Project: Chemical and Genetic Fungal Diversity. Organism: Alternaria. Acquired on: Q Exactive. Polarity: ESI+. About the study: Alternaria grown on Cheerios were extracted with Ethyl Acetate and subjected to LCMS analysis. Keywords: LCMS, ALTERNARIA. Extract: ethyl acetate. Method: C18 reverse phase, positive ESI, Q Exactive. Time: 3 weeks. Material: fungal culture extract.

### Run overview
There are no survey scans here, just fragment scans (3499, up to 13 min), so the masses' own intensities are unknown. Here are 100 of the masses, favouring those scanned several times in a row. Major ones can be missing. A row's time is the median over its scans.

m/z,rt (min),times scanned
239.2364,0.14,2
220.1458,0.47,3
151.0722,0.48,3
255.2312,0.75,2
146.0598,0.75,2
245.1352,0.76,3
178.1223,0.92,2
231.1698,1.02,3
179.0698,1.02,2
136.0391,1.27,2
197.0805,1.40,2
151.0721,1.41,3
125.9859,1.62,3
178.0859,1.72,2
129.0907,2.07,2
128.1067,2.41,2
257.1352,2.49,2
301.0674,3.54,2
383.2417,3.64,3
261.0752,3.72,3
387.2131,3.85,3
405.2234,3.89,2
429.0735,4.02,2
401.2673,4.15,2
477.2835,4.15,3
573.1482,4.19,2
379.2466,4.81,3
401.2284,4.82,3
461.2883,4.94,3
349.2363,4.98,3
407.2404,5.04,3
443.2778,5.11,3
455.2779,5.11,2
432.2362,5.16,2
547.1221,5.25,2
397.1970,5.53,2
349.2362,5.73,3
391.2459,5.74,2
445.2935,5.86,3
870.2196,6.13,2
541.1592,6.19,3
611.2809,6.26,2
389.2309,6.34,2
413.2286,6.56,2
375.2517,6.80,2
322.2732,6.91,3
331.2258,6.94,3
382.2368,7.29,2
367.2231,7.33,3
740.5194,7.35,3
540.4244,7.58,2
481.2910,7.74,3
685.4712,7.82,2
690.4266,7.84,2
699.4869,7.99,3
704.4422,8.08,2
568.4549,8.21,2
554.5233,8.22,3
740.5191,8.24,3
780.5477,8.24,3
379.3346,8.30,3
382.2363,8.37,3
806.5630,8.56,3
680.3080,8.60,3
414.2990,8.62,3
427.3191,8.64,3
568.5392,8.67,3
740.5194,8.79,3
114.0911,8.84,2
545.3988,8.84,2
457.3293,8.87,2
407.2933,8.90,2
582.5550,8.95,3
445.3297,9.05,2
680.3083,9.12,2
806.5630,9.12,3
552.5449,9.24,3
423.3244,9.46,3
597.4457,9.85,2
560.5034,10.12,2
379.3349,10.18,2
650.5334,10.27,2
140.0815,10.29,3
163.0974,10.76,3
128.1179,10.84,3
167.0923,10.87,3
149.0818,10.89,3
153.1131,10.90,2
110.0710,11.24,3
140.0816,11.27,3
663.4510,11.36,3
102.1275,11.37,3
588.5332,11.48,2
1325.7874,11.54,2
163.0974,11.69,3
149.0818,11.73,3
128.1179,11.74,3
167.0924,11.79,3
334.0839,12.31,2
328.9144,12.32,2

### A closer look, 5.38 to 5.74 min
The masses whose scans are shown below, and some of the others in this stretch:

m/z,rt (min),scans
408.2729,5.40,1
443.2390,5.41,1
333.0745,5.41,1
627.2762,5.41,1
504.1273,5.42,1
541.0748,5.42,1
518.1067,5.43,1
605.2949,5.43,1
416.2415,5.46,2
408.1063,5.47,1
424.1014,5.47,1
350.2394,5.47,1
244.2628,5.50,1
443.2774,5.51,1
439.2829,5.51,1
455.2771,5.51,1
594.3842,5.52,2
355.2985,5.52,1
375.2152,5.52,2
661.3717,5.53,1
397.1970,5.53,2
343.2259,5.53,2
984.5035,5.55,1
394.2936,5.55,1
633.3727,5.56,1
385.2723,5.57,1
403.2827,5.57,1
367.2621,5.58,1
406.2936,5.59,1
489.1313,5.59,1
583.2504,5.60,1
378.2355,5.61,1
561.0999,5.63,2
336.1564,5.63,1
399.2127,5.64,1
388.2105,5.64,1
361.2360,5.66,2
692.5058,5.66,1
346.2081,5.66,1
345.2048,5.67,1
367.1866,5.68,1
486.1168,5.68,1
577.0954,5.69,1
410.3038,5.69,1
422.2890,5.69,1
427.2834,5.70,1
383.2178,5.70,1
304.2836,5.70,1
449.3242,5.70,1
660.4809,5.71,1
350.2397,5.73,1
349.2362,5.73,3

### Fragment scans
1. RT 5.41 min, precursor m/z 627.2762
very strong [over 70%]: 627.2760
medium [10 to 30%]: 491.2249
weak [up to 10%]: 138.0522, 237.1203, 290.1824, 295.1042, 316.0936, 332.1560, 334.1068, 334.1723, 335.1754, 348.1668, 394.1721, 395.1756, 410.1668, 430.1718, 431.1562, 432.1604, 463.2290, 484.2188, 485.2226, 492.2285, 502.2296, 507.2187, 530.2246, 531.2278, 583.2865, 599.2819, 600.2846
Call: C33H40N4NaO7+; most likely C33H40N4O7 as [M+Na]+. No structure assigned. Estimated probability 0.92. Class: Peptidomimetics. Another ion of the same compound would help confirm this.
Peak assignments: 138.0522 C5H9NNaO2+; 237.1203 C10H18N2NaO3+; 290.1824 C14H25N3NaO2+; 295.1042 C15H16N2NaO3+; 316.0936 C18H15NNaO3+; 332.1560 C15H23N3NaO4+; 334.1068 C20H16NO4+; 334.1723 C15H25N3NaO4+; 348.1668 C19H23N3NaO2+; 394.1721 C20H25N3NaO4+; 410.1668 C20H25N3NaO5+; 463.2290 C24H32N4NaO4+ loss of C9H8O3; 484.2188 C27H31N3NaO4+ loss of C6H9NO3; 491.2249 C25H32N4NaO5+ loss of C8H8O2; 502.2296 C27H33N3NaO5+ loss of C6H7NO2; 507.2187 C25H32N4NaO6+ loss of C8H8O; 530.2246 C28H33N3NaO6+ loss of C5H7NO; 583.2865 C32H40N4NaO5+ loss of CO2; 599.2819 C32H40N4NaO6+ loss of CO; 627.2760 precursor

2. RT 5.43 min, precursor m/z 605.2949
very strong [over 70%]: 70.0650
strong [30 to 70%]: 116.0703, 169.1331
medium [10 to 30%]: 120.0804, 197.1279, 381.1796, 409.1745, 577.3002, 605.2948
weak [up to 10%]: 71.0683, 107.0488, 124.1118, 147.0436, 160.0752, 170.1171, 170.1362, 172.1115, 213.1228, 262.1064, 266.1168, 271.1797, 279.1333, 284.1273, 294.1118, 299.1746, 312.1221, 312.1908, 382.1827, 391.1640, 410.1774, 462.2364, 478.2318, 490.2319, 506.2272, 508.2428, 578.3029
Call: Elutes with scan 1, and the two masses fit one molecule, C33H40N4O7, as [M+Na]+ there and [M+H]+ here. So this ion is probably C33H41N4O7+.
Peak assignments: 70.0650 C4H8N+; 116.0703 C5H10NO2+; 120.0804 C8H10N+; 147.0436 C9H7O2+; 169.1331 C9H17N2O+; 170.1171 C9H16NO2+; 172.1115 C12H14N+; 197.1279 C10H17N2O2+; 213.1228 C10H17N2O3+; 262.1064 C14H16NO4+; 266.1168 C17H16NO2+; 279.1333 C14H19N2O4+; 284.1273 C17H18NO3+; 294.1118 C18H16NO3+; 312.1221 C18H18NO4+; 312.1908 C15H26N3O4+; 381.1796 C22H25N2O4+; 391.1640 C23H23N2O4+; 409.1745 C23H25N2O5+ loss of C10H16N2O2; 478.2318 C27H32N3O5+ loss of C6H9NO2; 508.2428 C28H34N3O6+ loss of C5H7NO; 577.3002 C32H41N4O6+ loss of CO; 605.2948 precursor

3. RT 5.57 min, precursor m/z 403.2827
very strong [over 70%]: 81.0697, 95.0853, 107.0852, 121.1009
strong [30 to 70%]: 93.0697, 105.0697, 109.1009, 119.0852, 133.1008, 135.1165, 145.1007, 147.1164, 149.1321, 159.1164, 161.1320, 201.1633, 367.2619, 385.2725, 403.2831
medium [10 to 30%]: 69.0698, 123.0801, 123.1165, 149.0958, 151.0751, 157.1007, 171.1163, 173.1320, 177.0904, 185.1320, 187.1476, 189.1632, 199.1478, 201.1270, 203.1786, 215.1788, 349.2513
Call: Tentatively terpestacin, CC1=CCC2(C)C(=O)C(O)=C(C(C)CO)C2CC=C(C)C(O)CCC(C)=CCC1 (C25H38O4, [M+H]+). Estimated probability 0.51.
Peak assignments: 69.0698 C5H9+; 81.0697 C6H9+; 93.0697 C7H9+; 95.0853 C7H11+; 105.0697 C8H9+; 107.0852 C8H11+; 109.1009 C8H13+; 119.0852 C9H11+; 123.0801 C8H11O+; 123.1165 C9H15+; 133.1008 C10H13+; 135.1165 C10H15+; 145.1007 C11H13+; 147.1164 C11H15+; 149.0958 C10H13O+; 149.1321 C11H17+; 151.0751 C9H11O2+; 157.1007 C12H13+; 159.1164 C12H15+; 161.1320 C12H17+; 171.1163 C13H15+; 173.1320 C13H17+; 177.0904 C11H13O2+; 185.1320 C14H17+; 187.1476 C14H19+; 189.1632 C14H21+; 199.1478 C15H19+; 201.1270 C14H17O+; 201.1633 C15H21+; 203.1786 C15H23+; 215.1788 C16H23+ loss of C9H16O4; 349.2513 C25H33O+ loss of 3 H2O; 367.2619 C25H35O2+ loss of 2 H2O; 385.2725 C25H37O3+ loss of H2O; 403.2831 precursor
Candidates for C25H38O4 [M+H]+, with the chance of each: terpestacin, CC1=CCC2(C)C(=O)C(O)=C(C(C)CO)C2CC=C(C)C(O)CCC(C)=CCC1 (51%); not listed (49%)

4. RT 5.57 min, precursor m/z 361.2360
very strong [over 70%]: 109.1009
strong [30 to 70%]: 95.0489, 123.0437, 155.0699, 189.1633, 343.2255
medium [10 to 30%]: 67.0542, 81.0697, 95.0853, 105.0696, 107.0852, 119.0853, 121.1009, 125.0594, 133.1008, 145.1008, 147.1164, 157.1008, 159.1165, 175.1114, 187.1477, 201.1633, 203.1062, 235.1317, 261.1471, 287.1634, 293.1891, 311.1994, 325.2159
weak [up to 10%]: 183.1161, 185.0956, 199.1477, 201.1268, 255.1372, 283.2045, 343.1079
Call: Ion formula C22H33O4+; adduct and structure open. Estimated probability 1.00. Class: Prenol lipids.
Peak assignments: 67.0542 C5H7+; 81.0697 C6H9+; 95.0489 C6H7O+; 95.0853 C7H11+; 105.0696 C8H9+; 107.0852 C8H11+; 109.1009 C8H13+; 119.0853 C9H11+; 123.0437 C7H7O2+; 125.0594 C7H9O2+; 133.1008 C10H13+; 145.1008 C11H13+; 147.1164 C11H15+; 155.0699 C8H11O3+; 157.1008 C12H13+; 159.1165 C12H15+; 175.1114 C12H15O+ loss of C10H18O3; 183.1161 C14H15+ loss of C8H18O4; 185.0956 C13H13O+ loss of C9H20O3; 187.1477 C14H19+ loss of C8H14O4; 189.1633 C14H21+ loss of C8H12O4; 199.1477 C15H19+ loss of C7H14O4; 201.1268 C14H17O+ loss of C8H16O3; 201.1633 C15H21+ loss of C7H12O4; 203.1062 C13H15O2+ loss of C9H18O2; 235.1317 C14H19O3+ loss of C8H14O; 261.1471 C16H21O3+ loss of C6H12O; 283.2045 C20H27O+ loss of C2H6O3; 287.1634 C18H23O3+ loss of C4H10O; 293.1891 C21H25O+; 311.1994 C21H27O2+; 325.2159 C22H29O2+ loss of 2 H2O; 343.2255 C22H31O3+ loss of H2O

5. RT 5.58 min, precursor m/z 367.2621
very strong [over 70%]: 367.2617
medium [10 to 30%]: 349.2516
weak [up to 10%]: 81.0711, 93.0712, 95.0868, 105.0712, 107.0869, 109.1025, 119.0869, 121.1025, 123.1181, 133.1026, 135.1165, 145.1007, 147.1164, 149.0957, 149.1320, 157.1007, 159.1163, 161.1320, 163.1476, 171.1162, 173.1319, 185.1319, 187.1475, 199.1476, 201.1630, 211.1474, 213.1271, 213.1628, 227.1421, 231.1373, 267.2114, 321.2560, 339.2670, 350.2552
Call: Comes out with scan 3, and together they fit one molecule, C25H38O4, as [M+H]+ there and [M+H-2H2O]+ here. The ion is then C25H35O2+.
Peak assignments: 135.1165 C10H15+; 145.1007 C11H13+; 147.1164 C11H15+; 149.0957 C10H13O+; 149.1320 C11H17+; 157.1007 C12H13+; 159.1163 C12H15+; 161.1320 C12H17+; 163.1476 C12H19+; 171.1162 C13H15+ loss of C12H20O2; 173.1319 C13H17+ loss of C12H18O2; 185.1319 C14H17+ loss of C11H18O2; 187.1475 C14H19+ loss of C11H16O2; 199.1476 C15H19+ loss of C10H16O2; 201.1630 C15H21+ loss of C10H14O2; 211.1474 C16H19+ loss of C9H16O2; 213.1271 C15H17O+ loss of C10H18O; 213.1628 C16H21+ loss of C9H14O2; 227.1421 C16H19O+ loss of C9H16O; 231.1373 C15H19O2+ loss of C10H16; 321.2560 C24H33+ loss of CH2O2; 339.2670 C24H35O+ loss of CO; 349.2516 C25H33O+ loss of H2O; 367.2617 precursor

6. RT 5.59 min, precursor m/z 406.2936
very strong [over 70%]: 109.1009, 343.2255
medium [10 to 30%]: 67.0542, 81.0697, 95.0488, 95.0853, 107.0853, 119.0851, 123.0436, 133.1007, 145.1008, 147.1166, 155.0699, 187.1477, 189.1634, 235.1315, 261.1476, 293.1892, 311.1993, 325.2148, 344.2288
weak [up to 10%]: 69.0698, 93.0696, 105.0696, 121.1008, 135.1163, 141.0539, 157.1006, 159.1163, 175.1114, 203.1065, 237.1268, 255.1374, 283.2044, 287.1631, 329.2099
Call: Ion formula C24H40NO4+; adduct and structure open. Estimated probability 0.99. Class: Prenol lipids.
Peak assignments: 67.0542 C5H7+; 69.0698 C5H9+; 81.0697 C6H9+; 93.0696 C7H9+; 95.0488 C6H7O+; 95.0853 C7H11+; 105.0696 C8H9+; 107.0853 C8H11+; 109.1009 C8H13+; 119.0851 C9H11+; 123.0436 C7H7O2+; 133.1007 C10H13+; 135.1163 C10H15+; 141.0539 C7H9O3+; 145.1008 C11H13+; 147.1166 C11H15+; 155.0699 C8H11O3+; 157.1006 C12H13+; 159.1163 C12H15+; 175.1114 C12H15O+; 187.1477 C14H19+; 189.1634 C14H21+; 203.1065 C13H15O2+; 235.1315 C14H19O3+ loss of C10H21NO; 261.1476 C16H21O3+ loss of C8H19NO; 293.1892 C21H25O+; 311.1993 C21H27O2+; 325.2148 C22H29O2+; 329.2099 C21H29O3+; 343.2255 C22H31O3+

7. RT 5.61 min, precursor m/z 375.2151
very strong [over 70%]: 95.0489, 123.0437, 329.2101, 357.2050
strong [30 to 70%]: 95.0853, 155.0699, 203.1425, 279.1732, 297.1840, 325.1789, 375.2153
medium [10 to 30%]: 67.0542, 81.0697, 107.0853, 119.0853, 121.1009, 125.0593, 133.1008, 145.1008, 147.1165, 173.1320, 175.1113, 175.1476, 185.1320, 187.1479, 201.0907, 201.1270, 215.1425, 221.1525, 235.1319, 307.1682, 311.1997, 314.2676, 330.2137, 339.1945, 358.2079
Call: Ion formula C22H31O5+; adduct and structure open. Estimated probability 1.00. Class: Prenol lipids.
Peak assignments: 67.0542 C5H7+; 81.0697 C6H9+; 95.0489 C6H7O+; 95.0853 C7H11+; 107.0853 C8H11+; 119.0853 C9H11+; 123.0437 C7H7O2+; 125.0593 C7H9O2+; 133.1008 C10H13+; 145.1008 C11H13+; 147.1165 C11H15+; 155.0699 C8H11O3+; 173.1320 C13H17+; 175.1113 C12H15O+; 175.1476 C13H19+; 185.1320 C14H17+ loss of C8H14O5; 187.1479 C14H19+ loss of C8H12O5; 201.0907 C13H13O2+ loss of C9H18O3; 201.1270 C14H17O+ loss of C8H14O4; 203.1425 C14H19O+ loss of C8H12O4; 215.1425 C15H19O+ loss of C7H12O4; 221.1525 C14H21O2+ loss of C8H10O3; 235.1319 C14H19O3+ loss of C8H12O2; 279.1732 C20H23O+; 297.1840 C20H25O2+ loss of C2H6O3; 307.1682 C21H23O2+; 311.1997 C21H27O2+ loss of CH2O2 + H2O; 325.1789 C21H25O3+; 329.2101 C21H29O3+ loss of CH2O2; 339.1945 C22H27O3+ loss of 2 H2O; 357.2050 C22H29O4+ loss of H2O; 375.2153 precursor

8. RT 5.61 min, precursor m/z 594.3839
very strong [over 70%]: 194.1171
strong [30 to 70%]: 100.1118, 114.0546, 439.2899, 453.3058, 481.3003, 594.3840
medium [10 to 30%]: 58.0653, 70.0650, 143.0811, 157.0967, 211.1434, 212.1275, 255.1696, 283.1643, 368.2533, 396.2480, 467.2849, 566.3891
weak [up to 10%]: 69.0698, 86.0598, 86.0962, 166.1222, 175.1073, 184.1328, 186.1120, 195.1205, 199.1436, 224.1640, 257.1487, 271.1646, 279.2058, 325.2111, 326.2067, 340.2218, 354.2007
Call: C30H52N5O7+; most likely C30H51N5O7 as [M+H]+. No structure assigned. Estimated probability 1.00. Class: Peptidomimetics.
Peak assignments: 58.0653 C3H8N+; 69.0698 C5H9+; 70.0650 C4H8N+; 86.0598 C4H8NO+; 86.0962 C5H12N+; 100.1118 C6H14N+; 114.0546 C5H8NO2+; 143.0811 C6H11N2O2+; 157.0967 C7H13N2O2+; 166.1222 C10H16NO+; 175.1073 C7H15N2O3+; 184.1328 C10H18NO2+; 186.1120 C9H16NO3+; 194.1171 C11H16NO2+; 199.1436 C10H19N2O2+; 211.1434 C11H19N2O2+; 212.1275 C11H18NO3+; 224.1640 C13H22NO2+; 255.1696 C13H23N2O3+; 257.1487 C12H21N2O4+; 271.1646 C13H23N2O4+; 279.2058 C16H27N2O2+; 283.1643 C14H23N2O4+; 325.2111 C17H29N2O4+; 326.2067 C16H28N3O4+; 340.2218 C17H30N3O4+; 354.2007 C17H28N3O5+; 368.2533 C19H34N3O4+; 396.2480 C20H34N3O5+ loss of C10H18N2O2; 439.2899 C22H39N4O5+ loss of C8H13NO2; 453.3058 C23H41N4O5+ loss of C7H11NO2; 467.2849 C23H39N4O6+ loss of C7H13NO; 481.3003 C24H41N4O6+ loss of C6H11NO; 566.3891 C29H52N5O6+ loss of CO; 594.3840 precursor
Candidates for C30H51N5O7 [M+H]+, with the chance of each: Destruxin B, CCC(C)C1N=C(O)C2CCCN2C(=O)C(CC(C)C)OC(=O)CCN=C(O)C(C)N(C)C(=O)C(C(C)C)N(C)C1=O (10%); Bursaphelocide-B, CCC(C)C1N=C(O)C2CCCN2C(=O)C(C(C)CC)OC(=O)CCN=C(O)C(C)N(C)C(=O)C(C(C)C)N(C)C1=O (5%); not listed (85%)

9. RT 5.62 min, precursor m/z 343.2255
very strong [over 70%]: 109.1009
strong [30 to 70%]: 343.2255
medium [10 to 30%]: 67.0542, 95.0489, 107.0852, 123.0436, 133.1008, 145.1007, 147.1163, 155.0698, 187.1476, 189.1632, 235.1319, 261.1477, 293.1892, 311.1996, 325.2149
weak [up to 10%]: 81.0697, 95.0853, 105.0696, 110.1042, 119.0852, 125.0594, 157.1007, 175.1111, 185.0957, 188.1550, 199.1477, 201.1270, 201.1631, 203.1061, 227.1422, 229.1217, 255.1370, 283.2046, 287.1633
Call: Ion formula C22H31O3+; adduct and structure open. Estimated probability 1.00. Class: Prenol lipids.
Peak assignments: 67.0542 C5H7+; 81.0697 C6H9+; 95.0489 C6H7O+; 95.0853 C7H11+; 105.0696 C8H9+; 107.0852 C8H11+; 109.1009 C8H13+; 119.0852 C9H11+; 123.0436 C7H7O2+; 125.0594 C7H9O2+; 133.1008 C10H13+; 145.1007 C11H13+ loss of C11H18O3; 147.1163 C11H15+ loss of C11H16O3; 155.0698 C8H11O3+ loss of C14H20; 157.1007 C12H13+ loss of C10H18O3; 175.1111 C12H15O+ loss of C10H16O2; 185.0957 C13H13O+ loss of C9H18O2; 187.1476 C14H19+ loss of C8H12O3; 189.1632 C14H21+ loss of C8H10O3; 199.1477 C15H19+ loss of C7H12O3; 201.1270 C14H17O+ loss of C8H14O2; 201.1631 C15H21+ loss of C7H10O3; 203.1061 C13H15O2+ loss of C9H16O; 227.1422 C16H19O+ loss of C6H12O2; 229.1217 C15H17O2+ loss of C7H14O; 235.1319 C14H19O3+ loss of C8H12; 255.1370 C17H19O2+ loss of C5H12O; 261.1477 C16H21O3+ loss of C6H10; 283.2046 C20H27O+ loss of C2H4O2; 287.1633 C18H23O3+ loss of C4H8; 293.1892 C21H25O+; 311.1996 C21H27O2+ loss of CH4O; 325.2149 C22H29O2+ loss of H2O; 343.2255 precursor

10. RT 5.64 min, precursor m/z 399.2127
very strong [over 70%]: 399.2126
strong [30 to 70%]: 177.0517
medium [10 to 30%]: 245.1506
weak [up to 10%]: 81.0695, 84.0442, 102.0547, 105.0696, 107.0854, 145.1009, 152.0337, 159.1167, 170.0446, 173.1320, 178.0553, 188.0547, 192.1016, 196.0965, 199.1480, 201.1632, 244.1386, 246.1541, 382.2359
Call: C22H32NaO5+; most likely C22H32O5 as [M+Na]+. No structure assigned. Estimated probability 0.95.
Peak assignments: 177.0517 C8H10NaO3+; 201.1632 C15H21+ loss of C7H11NaO5; 245.1506 C14H22NaO2+ loss of C8H10O3; 399.2126 precursor

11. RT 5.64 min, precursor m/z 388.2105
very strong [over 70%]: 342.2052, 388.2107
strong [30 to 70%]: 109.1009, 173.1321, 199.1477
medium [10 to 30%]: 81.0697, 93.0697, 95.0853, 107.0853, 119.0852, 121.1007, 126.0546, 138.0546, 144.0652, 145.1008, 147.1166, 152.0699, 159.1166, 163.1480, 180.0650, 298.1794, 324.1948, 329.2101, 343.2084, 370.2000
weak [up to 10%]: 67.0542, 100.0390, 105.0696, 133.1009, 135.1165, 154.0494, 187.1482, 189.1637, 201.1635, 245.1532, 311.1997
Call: Ion formula C22H30NO5+; adduct and structure open. Estimated probability 1.00.
Peak assignments: 67.0542 C5H7+; 81.0697 C6H9+; 93.0697 C7H9+; 95.0853 C7H11+; 100.0390 C4H6NO2+; 105.0696 C8H9+; 107.0853 C8H11+; 109.1009 C8H13+; 119.0852 C9H11+; 126.0546 C6H8NO2+; 133.1009 C10H13+; 135.1165 C10H15+; 138.0546 C7H8NO2+; 144.0652 C6H10NO3+; 145.1008 C11H13+; 147.1166 C11H15+; 152.0699 C8H10NO2+; 154.0494 C7H8NO3+; 159.1166 C12H15+; 163.1480 C12H19+; 173.1321 C13H17+; 180.0650 C9H10NO3+; 187.1482 C14H19+; 189.1637 C14H21+ loss of C8H9NO5; 199.1477 C15H19+ loss of C7H11NO5; 201.1635 C15H21+ loss of C7H9NO5; 245.1532 C16H21O2+ loss of C6H9NO3; 298.1794 C19H24NO2+ loss of C3H6O3; 311.1997 C21H27O2+ loss of CH3NO3; 324.1948 C21H26NO2+ loss of CH2O2 + H2O; 329.2101 C21H29O3+ loss of CHNO2; 342.2052 C21H28NO3+ loss of CH2O2; 370.2000 C22H28NO4+ loss of H2O; 388.2107 precursor

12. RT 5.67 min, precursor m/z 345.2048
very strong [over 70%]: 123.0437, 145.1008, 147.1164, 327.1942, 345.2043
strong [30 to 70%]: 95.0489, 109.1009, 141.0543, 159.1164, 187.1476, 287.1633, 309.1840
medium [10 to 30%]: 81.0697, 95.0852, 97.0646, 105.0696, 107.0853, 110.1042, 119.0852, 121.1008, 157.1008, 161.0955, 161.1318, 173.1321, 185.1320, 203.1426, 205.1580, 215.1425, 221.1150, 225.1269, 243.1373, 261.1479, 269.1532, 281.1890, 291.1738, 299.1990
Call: Ion formula C21H29O4+; adduct and structure open. Estimated probability 1.00.
Peak assignments: 81.0697 C6H9+; 95.0489 C6H7O+; 95.0852 C7H11+; 97.0646 C6H9O+; 105.0696 C8H9+; 107.0853 C8H11+; 109.1009 C8H13+; 119.0852 C9H11+; 123.0437 C7H7O2+; 141.0543 C7H9O3+; 145.1008 C11H13+; 147.1164 C11H15+ loss of C10H14O4; 157.1008 C12H13+ loss of C9H16O4; 159.1164 C12H15+ loss of C9H14O4; 161.0955 C11H13O+ loss of C10H16O3; 161.1318 C12H17+ loss of C9H12O4; 173.1321 C13H17+ loss of C8H12O4; 185.1320 C14H17+ loss of C7H12O4; 187.1476 C14H19+ loss of C7H10O4; 203.1426 C14H19O+ loss of C7H10O3; 205.1580 C14H21O+ loss of C7H8O3; 215.1425 C15H19O+ loss of C6H10O3; 225.1269 C16H17O+ loss of C5H12O3; 243.1373 C16H19O2+ loss of C5H10O2; 261.1479 C16H21O3+ loss of C5H8O; 269.1532 C18H21O2+ loss of C3H8O2; 281.1890 C20H25O+ loss of CH2O2 + H2O; 287.1633 C18H23O3+ loss of C3H6O; 291.1738 C21H23O+ loss of 3 H2O; 299.1990 C20H27O2+ loss of CH2O2; 309.1840 C21H25O2+ loss of 2 H2O; 327.1942 C21H27O3+ loss of H2O; 345.2043 precursor

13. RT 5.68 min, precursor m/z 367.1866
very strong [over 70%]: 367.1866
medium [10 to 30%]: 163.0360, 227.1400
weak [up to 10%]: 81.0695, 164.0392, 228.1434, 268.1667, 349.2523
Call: C21H28NaO4+; most likely C21H28O4 as [M+Na]+. No structure assigned. Estimated probability 0.90.
Peak assignments: 163.0360 C7H8NaO3+; 227.1400 C14H20NaO+ loss of C7H8O3; 367.1866 precursor
Candidates for C21H28O4 [M+Na]+, with the chance of each: CC1CC(=O)C2=C(O1)OC1(C)CCC3C(C)(C)C=CC(=O)C3(C)C1C2 (16%); CC1CC2=C(CC3C(C)(CCC4C(C)(C)C=CC(=O)C43C)O2)C(=O)O1 (9%); CC(C=O)=CCCC(C)C1=CCC2(C)OC3=C(CC12)C(=O)CCC3O (5%); not listed (70%)

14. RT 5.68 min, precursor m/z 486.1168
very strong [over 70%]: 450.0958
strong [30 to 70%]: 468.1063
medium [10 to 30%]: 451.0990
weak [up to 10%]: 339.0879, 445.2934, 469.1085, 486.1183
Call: C27H20NO8+; most likely C27H19NO8 as [M+H]+. No structure assigned. Estimated probability 0.86.
Peak assignments: 450.0958 C27H16NO6+ loss of 2 H2O; 468.1063 C27H18NO7+ loss of H2O; 486.1183 precursor
Candidates for C27H19NO8 [M+H]+, with the chance of each: Tiancimycin A, COc1ccc2c(c1O)C(=O)c1c3c(cc(O)c1C2=O)C12OC1(C(C)O)C(C#CC=CC#CC2O)N3 (23%); CC(O)C12OC13c1cc(O)c4c(c1NC2C#CC=CC#CC3O)C(=O)c1c(ccc(CO)c1O)C4=O (3%); not listed (74%)

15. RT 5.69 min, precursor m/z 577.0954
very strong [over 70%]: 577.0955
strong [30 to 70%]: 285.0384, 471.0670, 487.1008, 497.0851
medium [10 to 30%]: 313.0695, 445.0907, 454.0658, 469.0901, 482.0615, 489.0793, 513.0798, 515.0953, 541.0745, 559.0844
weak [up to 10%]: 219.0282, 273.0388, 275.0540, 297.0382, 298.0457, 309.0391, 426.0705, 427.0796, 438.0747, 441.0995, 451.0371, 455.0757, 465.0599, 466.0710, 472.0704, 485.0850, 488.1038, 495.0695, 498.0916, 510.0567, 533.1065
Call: C29H21O13+; most likely C29H20O13 as [M+H]+. No structure assigned. Estimated probability 0.95.
Peak assignments: 219.0282 C11H7O5+; 273.0388 C14H9O6+; 275.0540 C14H11O6+; 285.0384 C15H9O6+; 297.0382 C16H9O6+; 298.0457 C16H10O6+•; 309.0391 C17H9O6+; 313.0695 C17H13O6+; 427.0796 C25H15O7+ loss of C4H6O6; 445.0907 C25H17O8+ loss of C4H4O5; 454.0658 C26H14O8+•; 455.0757 C26H15O8+ loss of C3H6O5; 469.0901 C27H17O8+ loss of C2H4O5; 482.0615 C27H14O9+•; 485.0850 C27H17O9+ loss of C2H4O4; 487.1008 C27H19O9+ loss of C2H2O4; 489.0793 C26H17O10+ loss of C3H4O3; 495.0695 C28H15O9+; 497.0851 C28H17O9+ loss of CH4O4; 498.0916 C28H18O9+•; 513.0798 C28H17O10+ loss of CH2O2 + H2O; 515.0953 C28H19O10+ loss of CH2O3; 533.1065 C28H21O11+ loss of CO2; 541.0745 C29H17O11+ loss of 2 H2O; 559.0844 C29H19O12+ loss of H2O; 577.0955 precursor

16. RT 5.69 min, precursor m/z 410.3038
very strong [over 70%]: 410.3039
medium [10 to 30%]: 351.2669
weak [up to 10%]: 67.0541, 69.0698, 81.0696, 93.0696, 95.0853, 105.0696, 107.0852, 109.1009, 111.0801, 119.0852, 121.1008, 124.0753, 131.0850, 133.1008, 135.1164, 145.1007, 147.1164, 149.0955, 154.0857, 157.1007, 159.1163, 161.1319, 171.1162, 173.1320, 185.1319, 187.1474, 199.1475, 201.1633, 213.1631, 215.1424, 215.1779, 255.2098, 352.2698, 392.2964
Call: Ion formula C27H40NO2+; adduct and structure open. Estimated probability 0.93.
Peak assignments: 67.0541 C5H7+; 69.0698 C5H9+; 81.0696 C6H9+; 93.0696 C7H9+; 95.0853 C7H11+; 105.0696 C8H9+; 107.0852 C8H11+; 109.1009 C8H13+; 111.0801 C7H11O+; 119.0852 C9H11+; 124.0753 C7H10NO+; 131.0850 C10H11+; 133.1008 C10H13+; 135.1164 C10H15+; 145.1007 C11H13+; 147.1164 C11H15+; 149.0955 C10H13O+; 154.0857 C8H12NO2+; 157.1007 C12H13+; 159.1163 C12H15+; 161.1319 C12H17+; 171.1162 C13H15+; 173.1320 C13H17+; 185.1319 C14H17+; 187.1474 C14H19+; 199.1475 C15H19+; 201.1633 C15H21+; 213.1631 C16H21+ loss of C11H19NO2; 215.1424 C15H19O+ loss of C12H21NO; 215.1779 C16H23+ loss of C11H17NO2; 255.2098 C19H27+ loss of C8H13NO2; 351.2669 C25H35O+ loss of C2H5NO; 410.3039 precursor

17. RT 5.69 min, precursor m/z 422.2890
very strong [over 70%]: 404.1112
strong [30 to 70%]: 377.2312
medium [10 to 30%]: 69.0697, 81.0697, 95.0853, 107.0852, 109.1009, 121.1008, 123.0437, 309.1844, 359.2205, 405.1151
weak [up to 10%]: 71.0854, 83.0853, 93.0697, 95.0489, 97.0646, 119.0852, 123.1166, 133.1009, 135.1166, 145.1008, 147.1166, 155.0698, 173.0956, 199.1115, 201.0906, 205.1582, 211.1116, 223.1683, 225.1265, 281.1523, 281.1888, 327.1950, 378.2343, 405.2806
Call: C24H40NO5+; most likely C24H36O5 as [M+NH4]+. No structure assigned. Estimated probability 0.94.
Peak assignments: 69.0697 C5H9+; 71.0854 C5H11+; 81.0697 C6H9+; 83.0853 C6H11+; 93.0697 C7H9+; 95.0489 C6H7O+; 95.0853 C7H11+; 97.0646 C6H9O+; 107.0852 C8H11+; 109.1009 C8H13+; 119.0852 C9H11+; 123.0437 C7H7O2+; 123.1166 C9H15+; 133.1009 C10H13+; 135.1166 C10H15+; 145.1008 C11H13+; 147.1166 C11H15+; 155.0698 C8H11O3+; 173.0956 C12H13O+; 199.1115 C14H15O+; 201.0906 C13H13O2+; 205.1582 C14H21O+; 211.1116 C15H15O+; 223.1683 C14H23O2+ loss of C10H17NO3; 225.1265 C16H17O+; 309.1844 C21H25O2+; 327.1950 C21H27O3+; 359.2205 C22H31O4+; 377.2312 C22H33O5+ loss of C2H7N

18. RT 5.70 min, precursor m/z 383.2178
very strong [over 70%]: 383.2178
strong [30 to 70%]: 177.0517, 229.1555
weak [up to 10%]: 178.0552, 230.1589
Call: C22H32NaO4+; most likely C22H32O4 as [M+Na]+. No structure assigned. Estimated probability 0.99. Class: Prenol lipids.
Peak assignments: 177.0517 C8H10NaO3+; 229.1555 C14H22NaO+ loss of C8H10O3; 383.2178 precursor

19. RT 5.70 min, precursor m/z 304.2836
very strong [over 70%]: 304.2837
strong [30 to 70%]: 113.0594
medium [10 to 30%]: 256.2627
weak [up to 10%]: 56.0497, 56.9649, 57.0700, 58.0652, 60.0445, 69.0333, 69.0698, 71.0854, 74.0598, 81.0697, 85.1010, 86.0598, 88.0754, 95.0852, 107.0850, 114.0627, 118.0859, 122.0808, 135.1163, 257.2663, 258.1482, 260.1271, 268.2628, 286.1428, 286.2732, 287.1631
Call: Ion formula C17H38NO3+; adduct and structure open. Estimated probability 0.99. Class: Organonitrogen compounds.
Peak assignments: 56.0497 C3H6N+; 57.0700 C4H9+; 58.0652 C3H8N+; 60.0445 C2H6NO+; 69.0698 C5H9+; 71.0854 C5H11+; 74.0598 C3H8NO+; 88.0754 C4H10NO+; 113.0594 C6H9O2+; 118.0859 C5H12NO2+ loss of C12H26O; 122.0808 C4H12NO3+ loss of C13H26; 256.2627 C16H34NO+ loss of CH4O2; 268.2628 C17H34NO+ loss of 2 H2O; 286.2732 C17H36NO2+ loss of H2O; 304.2837 precursor

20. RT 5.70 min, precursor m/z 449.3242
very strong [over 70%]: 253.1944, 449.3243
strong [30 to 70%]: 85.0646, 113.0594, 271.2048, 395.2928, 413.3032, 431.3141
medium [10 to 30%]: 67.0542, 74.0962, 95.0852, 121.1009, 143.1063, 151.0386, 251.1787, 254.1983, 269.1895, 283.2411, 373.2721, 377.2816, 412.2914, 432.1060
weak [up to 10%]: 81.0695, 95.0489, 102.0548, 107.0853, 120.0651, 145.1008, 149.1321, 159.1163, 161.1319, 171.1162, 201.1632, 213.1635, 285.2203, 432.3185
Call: Tentative composition C27H45O5+. Estimated probability 0.59.
Peak assignments: 67.0542 C5H7+; 81.0695 C6H9+; 85.0646 C5H9O+; 95.0489 C6H7O+; 95.0852 C7H11+; 107.0853 C8H11+; 113.0594 C6H9O2+; 143.1063 C8H15O2+; 145.1008 C11H13+; 149.1321 C11H17+; 151.0386 C8H7O3+; 159.1163 C12H15+; 161.1319 C12H17+; 171.1162 C13H15+; 201.1632 C15H21+; 213.1635 C16H21+; 271.2048 C19H27O+ loss of C8H18O4; 283.2411 C21H31+ loss of C6H14O5; 285.2203 C20H29O+ loss of C7H16O4; 373.2721 C24H37O3+ loss of C3H8O2; 377.2816 C27H37O+; 395.2928 C27H39O2+ loss of 3 H2O; 413.3032 C27H41O3+ loss of 2 H2O; 431.3141 C27H43O4+ loss of H2O; 449.3243 precursor

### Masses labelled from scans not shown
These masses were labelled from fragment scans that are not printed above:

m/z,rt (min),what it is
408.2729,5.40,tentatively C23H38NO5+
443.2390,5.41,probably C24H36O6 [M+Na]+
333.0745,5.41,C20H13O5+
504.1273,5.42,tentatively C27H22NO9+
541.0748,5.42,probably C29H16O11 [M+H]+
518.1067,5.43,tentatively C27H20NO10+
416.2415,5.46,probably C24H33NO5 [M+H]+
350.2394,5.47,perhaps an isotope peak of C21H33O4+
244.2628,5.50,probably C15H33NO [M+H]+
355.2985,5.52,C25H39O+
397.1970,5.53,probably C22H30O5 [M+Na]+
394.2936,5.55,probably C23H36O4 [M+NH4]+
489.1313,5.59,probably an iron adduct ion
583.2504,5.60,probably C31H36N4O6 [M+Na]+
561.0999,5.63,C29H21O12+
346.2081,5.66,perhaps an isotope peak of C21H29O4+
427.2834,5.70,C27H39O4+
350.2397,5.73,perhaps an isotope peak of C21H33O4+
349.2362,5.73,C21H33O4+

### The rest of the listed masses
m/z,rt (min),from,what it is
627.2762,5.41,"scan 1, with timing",probably [M+Na]+ of the molecule that gives 605.2949 (C33H40N4O7)
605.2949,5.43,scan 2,probably C33H40N4O7 [M+H]+
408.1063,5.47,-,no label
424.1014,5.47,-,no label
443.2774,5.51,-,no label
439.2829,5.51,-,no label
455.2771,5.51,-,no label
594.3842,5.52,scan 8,probably C30H51N5O7 [M+H]+
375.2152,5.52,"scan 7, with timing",probably [M+H]+ of the molecule that gives 397.1970 (C22H30O5)
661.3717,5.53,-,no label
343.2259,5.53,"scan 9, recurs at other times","C22H31O3+ (perhaps background, or a peak's tail)"
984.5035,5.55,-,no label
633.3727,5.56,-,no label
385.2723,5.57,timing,probably [M+H-H2O]+ of the molecule that gives 403.2827 (tentatively terpestacin)
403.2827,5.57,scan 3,"tentatively terpestacin, C25H38O4 [M+H]+"
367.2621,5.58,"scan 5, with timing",probably [M+H-2H2O]+ of the molecule that gives 403.2827 (tentatively terpestacin)
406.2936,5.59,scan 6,C24H40NO4+
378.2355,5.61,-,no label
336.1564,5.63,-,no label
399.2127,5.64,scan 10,probably C22H32O5 [M+Na]+
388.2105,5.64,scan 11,C22H30NO5+
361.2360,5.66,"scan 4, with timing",probably [M+H]+ of the molecule that gives 383.2178 (C22H32O4)
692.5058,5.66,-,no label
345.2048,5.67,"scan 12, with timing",probably [M+H]+ of the molecule that gives 367.1866 (C21H28O4)
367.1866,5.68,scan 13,probably C21H28O4 [M+Na]+
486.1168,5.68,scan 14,probably C27H19NO8 [M+H]+
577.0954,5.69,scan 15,probably C29H20O13 [M+H]+
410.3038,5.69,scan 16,C27H40NO2+
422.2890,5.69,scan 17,probably C24H36O5 [M+NH4]+
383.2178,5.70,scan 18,probably C22H32O4 [M+Na]+
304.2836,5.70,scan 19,C17H38NO3+
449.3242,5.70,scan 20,tentatively C27H45O5+
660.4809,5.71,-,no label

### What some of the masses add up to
- At 5.43 min, 2 masses probably come from one molecule, C33H40N4O7: 605.2949 [M+H]+ and 627.2762 [M+Na]+.
- At 5.53 min, 2 masses probably come from one molecule, C22H30O5: 397.1970 [M+Na]+ and 375.2152 [M+H]+.
- At 5.57 min, 3 masses probably come from one molecule, tentatively terpestacin (C25H38O4): 403.2827 [M+H]+, 385.2723 [M+H-H2O]+ and 367.2621 [M+H-2H2O]+.
- At 5.68 min, 2 masses probably come from one molecule, C21H28O4: 367.1866 [M+Na]+ and 345.2048 [M+H]+.
- At 5.70 min, 2 masses probably come from one molecule, C22H32O4: 383.2178 [M+Na]+ and 361.2360 [M+H]+.